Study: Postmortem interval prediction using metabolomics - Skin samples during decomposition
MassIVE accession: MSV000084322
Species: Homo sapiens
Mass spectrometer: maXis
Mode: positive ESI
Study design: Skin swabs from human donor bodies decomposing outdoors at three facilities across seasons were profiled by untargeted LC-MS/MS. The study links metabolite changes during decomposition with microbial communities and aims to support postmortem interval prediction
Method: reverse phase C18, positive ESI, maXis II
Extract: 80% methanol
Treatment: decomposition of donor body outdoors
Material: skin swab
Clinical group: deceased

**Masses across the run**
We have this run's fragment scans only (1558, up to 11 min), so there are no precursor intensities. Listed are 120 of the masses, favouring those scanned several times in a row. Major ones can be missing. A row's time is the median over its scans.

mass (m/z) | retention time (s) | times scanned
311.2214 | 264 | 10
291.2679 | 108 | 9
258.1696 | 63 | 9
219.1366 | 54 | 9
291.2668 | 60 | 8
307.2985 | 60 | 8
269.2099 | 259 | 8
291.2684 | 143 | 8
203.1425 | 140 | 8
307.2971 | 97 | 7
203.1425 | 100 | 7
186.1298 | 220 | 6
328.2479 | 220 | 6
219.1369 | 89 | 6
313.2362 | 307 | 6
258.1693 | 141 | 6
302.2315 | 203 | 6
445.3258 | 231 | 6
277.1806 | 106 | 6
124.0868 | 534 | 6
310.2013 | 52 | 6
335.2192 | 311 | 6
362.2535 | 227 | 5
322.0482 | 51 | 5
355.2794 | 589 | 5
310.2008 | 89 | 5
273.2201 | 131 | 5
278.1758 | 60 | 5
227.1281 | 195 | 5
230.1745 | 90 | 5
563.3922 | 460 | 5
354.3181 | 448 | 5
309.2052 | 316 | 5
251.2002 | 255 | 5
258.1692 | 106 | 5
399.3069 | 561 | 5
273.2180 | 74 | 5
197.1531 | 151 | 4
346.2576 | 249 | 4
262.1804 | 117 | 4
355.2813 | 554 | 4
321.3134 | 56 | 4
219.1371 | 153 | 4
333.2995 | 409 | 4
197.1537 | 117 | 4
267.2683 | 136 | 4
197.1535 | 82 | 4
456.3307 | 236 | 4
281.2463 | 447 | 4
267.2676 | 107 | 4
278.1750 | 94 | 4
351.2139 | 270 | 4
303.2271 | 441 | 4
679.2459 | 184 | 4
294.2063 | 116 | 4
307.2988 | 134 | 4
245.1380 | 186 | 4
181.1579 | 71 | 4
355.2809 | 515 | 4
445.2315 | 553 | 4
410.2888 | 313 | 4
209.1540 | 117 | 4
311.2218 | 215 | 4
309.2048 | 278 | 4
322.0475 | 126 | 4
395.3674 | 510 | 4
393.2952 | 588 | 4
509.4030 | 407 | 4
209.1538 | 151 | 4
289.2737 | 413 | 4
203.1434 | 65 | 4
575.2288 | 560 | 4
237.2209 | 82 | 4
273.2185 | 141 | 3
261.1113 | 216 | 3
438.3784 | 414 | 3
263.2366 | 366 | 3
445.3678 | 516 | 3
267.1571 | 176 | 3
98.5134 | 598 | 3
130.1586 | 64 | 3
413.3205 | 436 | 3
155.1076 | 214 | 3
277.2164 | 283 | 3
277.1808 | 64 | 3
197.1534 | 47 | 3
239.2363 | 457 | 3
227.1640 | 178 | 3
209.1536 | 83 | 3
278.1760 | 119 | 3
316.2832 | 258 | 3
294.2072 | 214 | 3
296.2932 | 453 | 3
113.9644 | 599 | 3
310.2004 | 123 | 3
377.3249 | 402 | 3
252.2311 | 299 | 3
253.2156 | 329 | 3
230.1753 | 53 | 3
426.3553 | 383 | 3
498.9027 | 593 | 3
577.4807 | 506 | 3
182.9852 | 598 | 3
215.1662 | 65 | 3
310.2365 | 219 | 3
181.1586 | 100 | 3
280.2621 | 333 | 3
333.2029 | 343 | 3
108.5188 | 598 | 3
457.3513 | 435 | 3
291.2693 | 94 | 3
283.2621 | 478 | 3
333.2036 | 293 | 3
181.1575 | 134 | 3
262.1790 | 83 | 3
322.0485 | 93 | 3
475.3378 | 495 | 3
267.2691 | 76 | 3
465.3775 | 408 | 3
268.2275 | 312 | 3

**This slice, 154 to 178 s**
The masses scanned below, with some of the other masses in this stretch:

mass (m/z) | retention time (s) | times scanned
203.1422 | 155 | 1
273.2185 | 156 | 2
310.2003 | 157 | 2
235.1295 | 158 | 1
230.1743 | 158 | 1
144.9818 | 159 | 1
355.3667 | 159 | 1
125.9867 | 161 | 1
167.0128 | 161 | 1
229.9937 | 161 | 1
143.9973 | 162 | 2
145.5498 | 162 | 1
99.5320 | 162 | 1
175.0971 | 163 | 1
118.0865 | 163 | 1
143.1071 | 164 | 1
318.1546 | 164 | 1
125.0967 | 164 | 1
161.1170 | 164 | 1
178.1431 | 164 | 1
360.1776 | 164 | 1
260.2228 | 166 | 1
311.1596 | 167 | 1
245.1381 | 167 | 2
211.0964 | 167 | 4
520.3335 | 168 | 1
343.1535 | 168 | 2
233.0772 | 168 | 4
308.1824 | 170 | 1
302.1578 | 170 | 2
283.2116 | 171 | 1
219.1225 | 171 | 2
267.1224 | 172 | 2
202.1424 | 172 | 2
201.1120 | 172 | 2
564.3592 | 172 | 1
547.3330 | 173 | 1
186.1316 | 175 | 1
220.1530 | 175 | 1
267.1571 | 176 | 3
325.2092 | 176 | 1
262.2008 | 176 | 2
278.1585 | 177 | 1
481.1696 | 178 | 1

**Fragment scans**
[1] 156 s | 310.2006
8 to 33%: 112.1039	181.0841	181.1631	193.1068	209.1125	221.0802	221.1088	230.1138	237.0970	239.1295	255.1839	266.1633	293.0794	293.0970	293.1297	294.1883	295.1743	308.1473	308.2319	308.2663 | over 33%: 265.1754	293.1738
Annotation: Neutral losses: NH3 to 293.1738.

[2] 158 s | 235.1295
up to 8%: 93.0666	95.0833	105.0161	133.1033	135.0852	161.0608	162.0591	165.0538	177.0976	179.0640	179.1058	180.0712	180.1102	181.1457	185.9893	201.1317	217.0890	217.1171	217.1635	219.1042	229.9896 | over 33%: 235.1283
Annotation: Tentative composition C12H20NaO3+. Another ion of the same compound would help confirm this.

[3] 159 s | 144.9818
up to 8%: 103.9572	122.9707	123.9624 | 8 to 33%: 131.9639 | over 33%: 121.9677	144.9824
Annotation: Reads as inorganic or metal-containing ion.

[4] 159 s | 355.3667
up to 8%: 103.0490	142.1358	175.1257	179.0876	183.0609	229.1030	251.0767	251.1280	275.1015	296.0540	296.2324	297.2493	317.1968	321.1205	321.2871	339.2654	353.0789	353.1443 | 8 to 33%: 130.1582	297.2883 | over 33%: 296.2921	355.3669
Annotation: Tentative composition C22H47N2O+.
Ranked candidates for C22H47N2O [M]+: 3-(hexadecanoylamino)propyl-trimethylazanium, CCCCCCCCCCCCCCCC(=O)NCCC[N+](C)(C)C, p=32%; not listed, p=68%
Peak assignments: 130.1582 = C8H20N+; 296.2921 = C19H38NO+ (C3H9N lost); 297.2883 = C18H37N2O+ (C4H10 lost); 355.3669 = C22H47N2O+ precursor

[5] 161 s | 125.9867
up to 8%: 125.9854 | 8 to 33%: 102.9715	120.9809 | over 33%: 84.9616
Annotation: Likely calcium adduct ion: CaC3H4NO2+.

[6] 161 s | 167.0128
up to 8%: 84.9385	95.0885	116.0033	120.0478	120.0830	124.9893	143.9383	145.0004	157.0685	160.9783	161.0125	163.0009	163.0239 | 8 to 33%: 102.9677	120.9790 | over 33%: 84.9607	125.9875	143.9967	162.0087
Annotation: Likely calcium adduct ion: CaC5H7N2O2+.

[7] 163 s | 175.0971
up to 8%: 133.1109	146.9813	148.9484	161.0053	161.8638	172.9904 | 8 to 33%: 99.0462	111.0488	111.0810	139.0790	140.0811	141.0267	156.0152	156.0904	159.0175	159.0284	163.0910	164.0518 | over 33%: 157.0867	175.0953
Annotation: The ion is C8H15O4+. This scan alone may not settle the call.

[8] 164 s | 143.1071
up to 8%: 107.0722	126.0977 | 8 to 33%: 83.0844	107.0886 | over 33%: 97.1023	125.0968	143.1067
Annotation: C8H15O2+; most likely C8H14O2 as [M+H]+. No structure assigned. This scan alone may not settle the call.
Ranked candidates for C8H14O2 [M+H]+: gamma-Octanolactone, CCCCC1CCC(=O)O1, p=9%; CCCC1CCCC(=O)O1, p=4%; not listed, p=87%
Peak assignments: 83.0844 = C6H11+ (C2H4O2 lost); 97.1023 = C7H13+ (CH2O2 lost); 125.0968 = C8H13O+ (H2O lost); 143.1067 = C8H15O2+ precursor

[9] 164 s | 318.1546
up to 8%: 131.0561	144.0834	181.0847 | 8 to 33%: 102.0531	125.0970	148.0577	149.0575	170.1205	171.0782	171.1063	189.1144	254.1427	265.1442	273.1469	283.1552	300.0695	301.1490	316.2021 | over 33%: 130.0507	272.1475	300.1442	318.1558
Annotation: C14H24NO7+; most likely C14H23NO7 as [M+H]+. No structure assigned. Likely class: Carboxylic acids and derivatives.
Ranked candidates for C14H23NO7 [M+H]+: 2-[(3-acetyloxy-2-oxoheptan-4-yl)amino]pentanedioic acid, CCCC(NC(CCC(=O)O)C(=O)O)C(OC(C)=O)C(C)=O, p=5%; O=C(O)CCCCCCCC(=O)NC(CCC(=O)O)C(=O)O (in silico), p=4%; CC(C)CC(CCC(=O)NC(CCC(=O)O)C(=O)O)C(=O)O, p=3%; not listed, p=88%
Peak assignments: 125.0970 = C8H13O+; 130.0507 = C5H8NO3+; 181.0847 = C10H13O3+; 272.1475 = C13H22NO5+ (CH2O2 lost); 300.1442 = C14H22NO6+ (H2O lost); 318.1558 = C14H24NO7+ precursor

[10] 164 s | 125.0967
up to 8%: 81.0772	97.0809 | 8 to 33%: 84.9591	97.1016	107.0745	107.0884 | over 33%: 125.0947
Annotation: Appears at about the same time as scan 8, and the two masses fit one molecule, C8H14O2, as [M+H]+ there and [M+H-H2O]+ here. That would make the ion C8H13O+.

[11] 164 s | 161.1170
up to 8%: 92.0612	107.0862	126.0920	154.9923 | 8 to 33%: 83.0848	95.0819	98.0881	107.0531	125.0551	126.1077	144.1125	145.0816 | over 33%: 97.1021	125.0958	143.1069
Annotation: C8H17O3+; most likely C8H16O3 as [M+H]+. No structure assigned.
Ranked candidates for C8H16O3 [M+H]+: 3-Hydroxyoctanoic acid, CCCCCC(O)CC(=O)O, p=27%; 7-Hydroxyoctanoic acid, CC(O)CCCCCC(=O)O, p=20%; 8-Hydroxyoctanoic acid, O=C(O)CCCCCCCO, p=18%; 4-hydroxy-octanoic acid, CCCCC(O)CCC(=O)O, p=5%; not listed, p=30%
Peak assignments: 83.0848 = C6H11+ (C2H6O3 lost); 97.1021 = C7H13+ (CH2O2 + H2O lost); 107.0862 = C8H11+ (3 H2O lost); 125.0958 = C8H13O+ (2 H2O lost); 143.1069 = C8H15O2+ (H2O lost)

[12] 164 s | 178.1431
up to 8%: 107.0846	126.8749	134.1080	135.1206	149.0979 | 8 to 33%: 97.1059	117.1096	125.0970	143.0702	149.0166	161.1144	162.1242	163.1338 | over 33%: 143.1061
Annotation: Comes out with scan 11, and together they fit one molecule, C8H16O3, as [M+H]+ there and [M+NH4]+ here. That would make the ion C8H20NO3+.
Peak assignments: 107.0846 = C8H11+; 125.0970 = C8H13O+ (2 H2O + NH3 lost); 143.1061 = C8H15O2+ (H2O + NH3 lost)

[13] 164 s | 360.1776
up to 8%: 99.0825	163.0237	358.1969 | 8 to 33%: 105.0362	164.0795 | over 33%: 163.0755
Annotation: [M+NH4]+ of C20H22O5; probably Di(propylene glycol) dibenzoate, CC(COCC(C)OC(=O)c1ccccc1)OC(=O)c1ccccc1 or a near isomer. Likely class: Benzene and substituted derivatives. This scan alone may not settle the call.
Ranked candidates for C20H22O5 [M+NH4]+: Di(propylene glycol) dibenzoate, CC(COCC(C)OC(=O)c1ccccc1)OC(=O)c1ccccc1, p=46%; 2-(2-benzoyloxypropoxy)propyl benzoate, CC(COC(=O)c1ccccc1)OCC(C)OC(=O)c1ccccc1, p=19%; 2-(1-benzoyloxypropan-2-yloxy)propyl benzoate, CC(COC(=O)c1ccccc1)OC(C)COC(=O)c1ccccc1, p=9%; 3-(3-benzoyloxypropoxy)propyl benzoate, O=C(OCCCOCCCOC(=O)c1ccccc1)c1ccccc1, p=8%; not listed, p=18%
Peak assignments: 163.0755 = C10H11O2+

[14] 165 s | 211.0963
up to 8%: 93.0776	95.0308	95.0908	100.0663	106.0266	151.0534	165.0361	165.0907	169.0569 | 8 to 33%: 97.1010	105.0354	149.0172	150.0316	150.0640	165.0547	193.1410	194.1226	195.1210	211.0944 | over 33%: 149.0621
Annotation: Tentative composition C11H15O4+. Much of the strong signal is not assigned to this ion.

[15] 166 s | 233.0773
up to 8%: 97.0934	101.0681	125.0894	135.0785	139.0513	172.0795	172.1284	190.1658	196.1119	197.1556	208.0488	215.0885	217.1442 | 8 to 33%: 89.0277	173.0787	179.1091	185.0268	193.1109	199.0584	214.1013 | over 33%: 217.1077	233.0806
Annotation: Tentative composition C11H14NaO4+. Another ion of the same compound would help confirm this.

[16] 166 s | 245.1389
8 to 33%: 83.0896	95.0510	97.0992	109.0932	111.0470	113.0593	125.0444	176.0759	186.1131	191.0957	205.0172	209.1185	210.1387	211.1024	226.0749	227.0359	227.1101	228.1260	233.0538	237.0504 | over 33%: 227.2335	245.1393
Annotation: Tentative composition C12H21O5+. This scan alone may not settle the call. Much of the strong signal is not assigned to this ion.

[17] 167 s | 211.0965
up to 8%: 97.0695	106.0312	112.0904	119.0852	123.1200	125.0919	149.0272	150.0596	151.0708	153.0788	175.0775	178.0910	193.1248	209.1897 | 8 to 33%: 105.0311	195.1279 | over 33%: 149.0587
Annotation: [M+H]+ of C11H14O4, probably 2-(2-Hydroxyethoxy)ethyl benzoate, O=C(OCCOCCO)c1ccccc1. Likely class: Benzene and substituted derivatives. This scan alone may not settle the call.
Ranked candidates for C11H14O4 [M+H]+: 2-(2-Hydroxyethoxy)ethyl benzoate, O=C(OCCOCCO)c1ccccc1, p=77%; not listed, p=23%
Peak assignments: 119.0852 = C9H11+ (C2H4O4 lost); 149.0587 = C9H9O2+ (C2H6O2 lost)

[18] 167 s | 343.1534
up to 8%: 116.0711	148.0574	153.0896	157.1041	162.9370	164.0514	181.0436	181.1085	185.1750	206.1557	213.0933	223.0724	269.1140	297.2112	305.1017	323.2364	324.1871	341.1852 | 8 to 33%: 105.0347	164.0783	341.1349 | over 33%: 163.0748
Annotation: [M+H]+ of C20H22O5, probably Di(propylene glycol) dibenzoate, CC(COCC(C)OC(=O)c1ccccc1)OC(=O)c1ccccc1.
Ranked candidates for C20H22O5 [M+H]+: Di(propylene glycol) dibenzoate, CC(COCC(C)OC(=O)c1ccccc1)OC(=O)c1ccccc1, p=75%; 2-(2-benzoyloxypropoxy)propyl benzoate, CC(COC(=O)c1ccccc1)OCC(C)OC(=O)c1ccccc1, p=4%; not listed, p=21%
Peak assignments: 105.0347 = C7H5O+ benzoyl; 163.0748 = C10H11O2+

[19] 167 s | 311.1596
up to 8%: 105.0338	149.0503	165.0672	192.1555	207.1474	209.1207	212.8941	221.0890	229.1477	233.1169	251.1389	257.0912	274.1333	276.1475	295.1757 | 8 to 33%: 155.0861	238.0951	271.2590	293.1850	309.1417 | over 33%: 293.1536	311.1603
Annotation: Neutral losses: C2H4O2 to 251.1389. Small ions: 155.0861 C12H11+.

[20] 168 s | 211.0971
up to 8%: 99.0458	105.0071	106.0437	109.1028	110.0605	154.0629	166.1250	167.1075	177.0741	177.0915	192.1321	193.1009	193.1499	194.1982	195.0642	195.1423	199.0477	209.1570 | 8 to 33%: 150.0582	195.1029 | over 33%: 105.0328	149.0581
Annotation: [M+H]+ of C11H14O4, probably 2-(2-Hydroxyethoxy)ethyl benzoate, O=C(OCCOCCO)c1ccccc1. Likely class: Benzene and substituted derivatives. This scan alone may not settle the call.
Ranked candidates for C11H14O4 [M+H]+: 2-(2-Hydroxyethoxy)ethyl benzoate, O=C(OCCOCCO)c1ccccc1, p=76%; not listed, p=24%
Peak assignments: 99.0458 = C5H7O2+; 105.0328 = C7H5O+ benzoyl; 109.1028 = C8H13+; 149.0581 = C9H9O2+ (C2H6O2 lost)

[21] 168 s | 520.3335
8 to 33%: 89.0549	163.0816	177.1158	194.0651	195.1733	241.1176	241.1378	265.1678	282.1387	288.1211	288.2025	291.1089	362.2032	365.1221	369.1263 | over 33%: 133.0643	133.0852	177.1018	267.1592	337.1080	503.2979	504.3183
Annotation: Tentative composition C22H50NO12+. This scan alone may not settle the call.

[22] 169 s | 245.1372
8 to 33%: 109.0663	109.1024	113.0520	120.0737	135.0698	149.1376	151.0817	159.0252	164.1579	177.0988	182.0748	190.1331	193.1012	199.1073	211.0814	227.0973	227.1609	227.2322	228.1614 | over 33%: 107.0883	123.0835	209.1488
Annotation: Tentative composition C12H21O5+. This scan alone may not settle the call. Much of the strong signal is not assigned to this ion.

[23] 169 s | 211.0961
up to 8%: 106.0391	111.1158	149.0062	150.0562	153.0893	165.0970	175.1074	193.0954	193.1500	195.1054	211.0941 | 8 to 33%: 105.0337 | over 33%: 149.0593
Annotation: [M+H]+ of C11H14O4, probably 2-(2-Hydroxyethoxy)ethyl benzoate, O=C(OCCOCCO)c1ccccc1. Likely class: Benzene and substituted derivatives. This scan alone may not settle the call.
Ranked candidates for C11H14O4 [M+H]+: 2-(2-Hydroxyethoxy)ethyl benzoate, O=C(OCCOCCO)c1ccccc1, p=77%; not listed, p=23%
Peak assignments: 105.0337 = C7H5O+ benzoyl; 111.1158 = C8H15+ (C3O4 lost); 149.0593 = C9H9O2+ (C2H6O2 lost); 211.0941 = C11H15O4+ precursor

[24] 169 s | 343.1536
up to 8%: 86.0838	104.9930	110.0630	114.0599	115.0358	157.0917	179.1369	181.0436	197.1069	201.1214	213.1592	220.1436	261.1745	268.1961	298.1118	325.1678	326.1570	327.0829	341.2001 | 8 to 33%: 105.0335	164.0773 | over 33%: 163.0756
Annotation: Tentatively Di(propylene glycol) dibenzoate, CC(COCC(C)OC(=O)c1ccccc1)OC(=O)c1ccccc1 (C20H22O5, [M+H]+).
Ranked candidates for C20H22O5 [M+H]+: Di(propylene glycol) dibenzoate, CC(COCC(C)OC(=O)c1ccccc1)OC(=O)c1ccccc1, p=63%; 2-(2-benzoyloxypropoxy)propyl benzoate, CC(COC(=O)c1ccccc1)OCC(C)OC(=O)c1ccccc1, p=8%; 3-(3-benzoyloxypropoxy)propyl benzoate, O=C(OCCCOCCCOC(=O)c1ccccc1)c1ccccc1, p=7%; not listed, p=22%
Peak assignments: 105.0335 = C7H5O+; 163.0756 = C10H11O2+

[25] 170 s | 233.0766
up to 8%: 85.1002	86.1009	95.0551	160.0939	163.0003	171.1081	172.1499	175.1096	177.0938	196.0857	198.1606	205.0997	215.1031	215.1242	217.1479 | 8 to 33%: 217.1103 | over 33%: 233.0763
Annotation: Tentative composition C11H14NaO4+. Another ion of the same compound would help confirm this.

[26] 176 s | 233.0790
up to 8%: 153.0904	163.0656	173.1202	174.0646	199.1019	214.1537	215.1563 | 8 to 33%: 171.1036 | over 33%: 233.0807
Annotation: Tentative composition C11H14NaO4+. Another ion of the same compound would help confirm this.

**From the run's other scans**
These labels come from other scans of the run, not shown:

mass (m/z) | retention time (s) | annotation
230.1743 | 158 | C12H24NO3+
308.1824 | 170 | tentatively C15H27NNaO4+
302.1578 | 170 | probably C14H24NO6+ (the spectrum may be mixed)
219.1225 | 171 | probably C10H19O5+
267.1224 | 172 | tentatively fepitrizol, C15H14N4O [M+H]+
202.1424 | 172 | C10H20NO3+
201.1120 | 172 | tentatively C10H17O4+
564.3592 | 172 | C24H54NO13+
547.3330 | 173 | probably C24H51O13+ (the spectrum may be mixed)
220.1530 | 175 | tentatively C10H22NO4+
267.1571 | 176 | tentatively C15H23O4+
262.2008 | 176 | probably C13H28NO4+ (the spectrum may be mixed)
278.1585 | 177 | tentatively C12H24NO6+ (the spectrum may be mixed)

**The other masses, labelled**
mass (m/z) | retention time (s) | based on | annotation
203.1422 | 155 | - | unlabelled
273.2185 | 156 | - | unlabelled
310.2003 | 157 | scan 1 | unlabelled
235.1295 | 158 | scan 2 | tentatively C12H20NaO3+
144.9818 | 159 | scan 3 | probably an inorganic or metal-containing ion
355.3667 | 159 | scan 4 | tentatively C22H47N2O+
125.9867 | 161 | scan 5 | probably a calcium adduct ion
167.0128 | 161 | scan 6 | probably a calcium adduct ion
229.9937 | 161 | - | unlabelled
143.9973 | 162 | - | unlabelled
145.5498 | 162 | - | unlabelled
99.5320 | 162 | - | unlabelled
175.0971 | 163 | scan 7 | probably C8H15O4+
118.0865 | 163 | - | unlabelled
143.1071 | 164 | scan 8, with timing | probably [M+H-H2O]+ of the molecule that gives 161.1170 (C8H16O3)
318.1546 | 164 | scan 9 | probably C14H23NO7 [M+H]+
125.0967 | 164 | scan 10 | probably C8H13O+
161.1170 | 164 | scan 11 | probably C8H16O3 [M+H]+
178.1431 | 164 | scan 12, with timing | probably [M+NH4]+ of the molecule that gives 161.1170 (C8H16O3)
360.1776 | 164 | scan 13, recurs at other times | likely Di(propylene glycol) dibenzoate or an isomer, C20H22O5 [M+NH4]+, usually a lab contaminant (perhaps background, or a peak's tail)
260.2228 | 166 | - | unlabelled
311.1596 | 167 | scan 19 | unlabelled
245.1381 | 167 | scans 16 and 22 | tentatively C12H21O5+ (the spectrum may be mixed)
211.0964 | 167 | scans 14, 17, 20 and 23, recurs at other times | likely 2-(2-Hydroxyethoxy)ethyl benzoate, C11H14O4 [M+H]+, usually a lab contaminant (perhaps background, or a peak's tail)
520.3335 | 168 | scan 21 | tentatively C22H50NO12+
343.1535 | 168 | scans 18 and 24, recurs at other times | likely Di(propylene glycol) dibenzoate, C20H22O5 [M+H]+, usually a lab contaminant (perhaps background, or a peak's tail)
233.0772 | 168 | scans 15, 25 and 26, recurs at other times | tentatively C11H14NaO4+ (perhaps background, or a peak's tail)
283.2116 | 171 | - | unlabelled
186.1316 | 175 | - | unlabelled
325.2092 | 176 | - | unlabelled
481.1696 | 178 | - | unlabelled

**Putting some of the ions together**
- At 164 s, 3 masses probably come from one molecule, C8H16O3: 161.1170 [M+H]+, 178.1431 [M+NH4]+ and 143.1071 [M+H-H2O]+.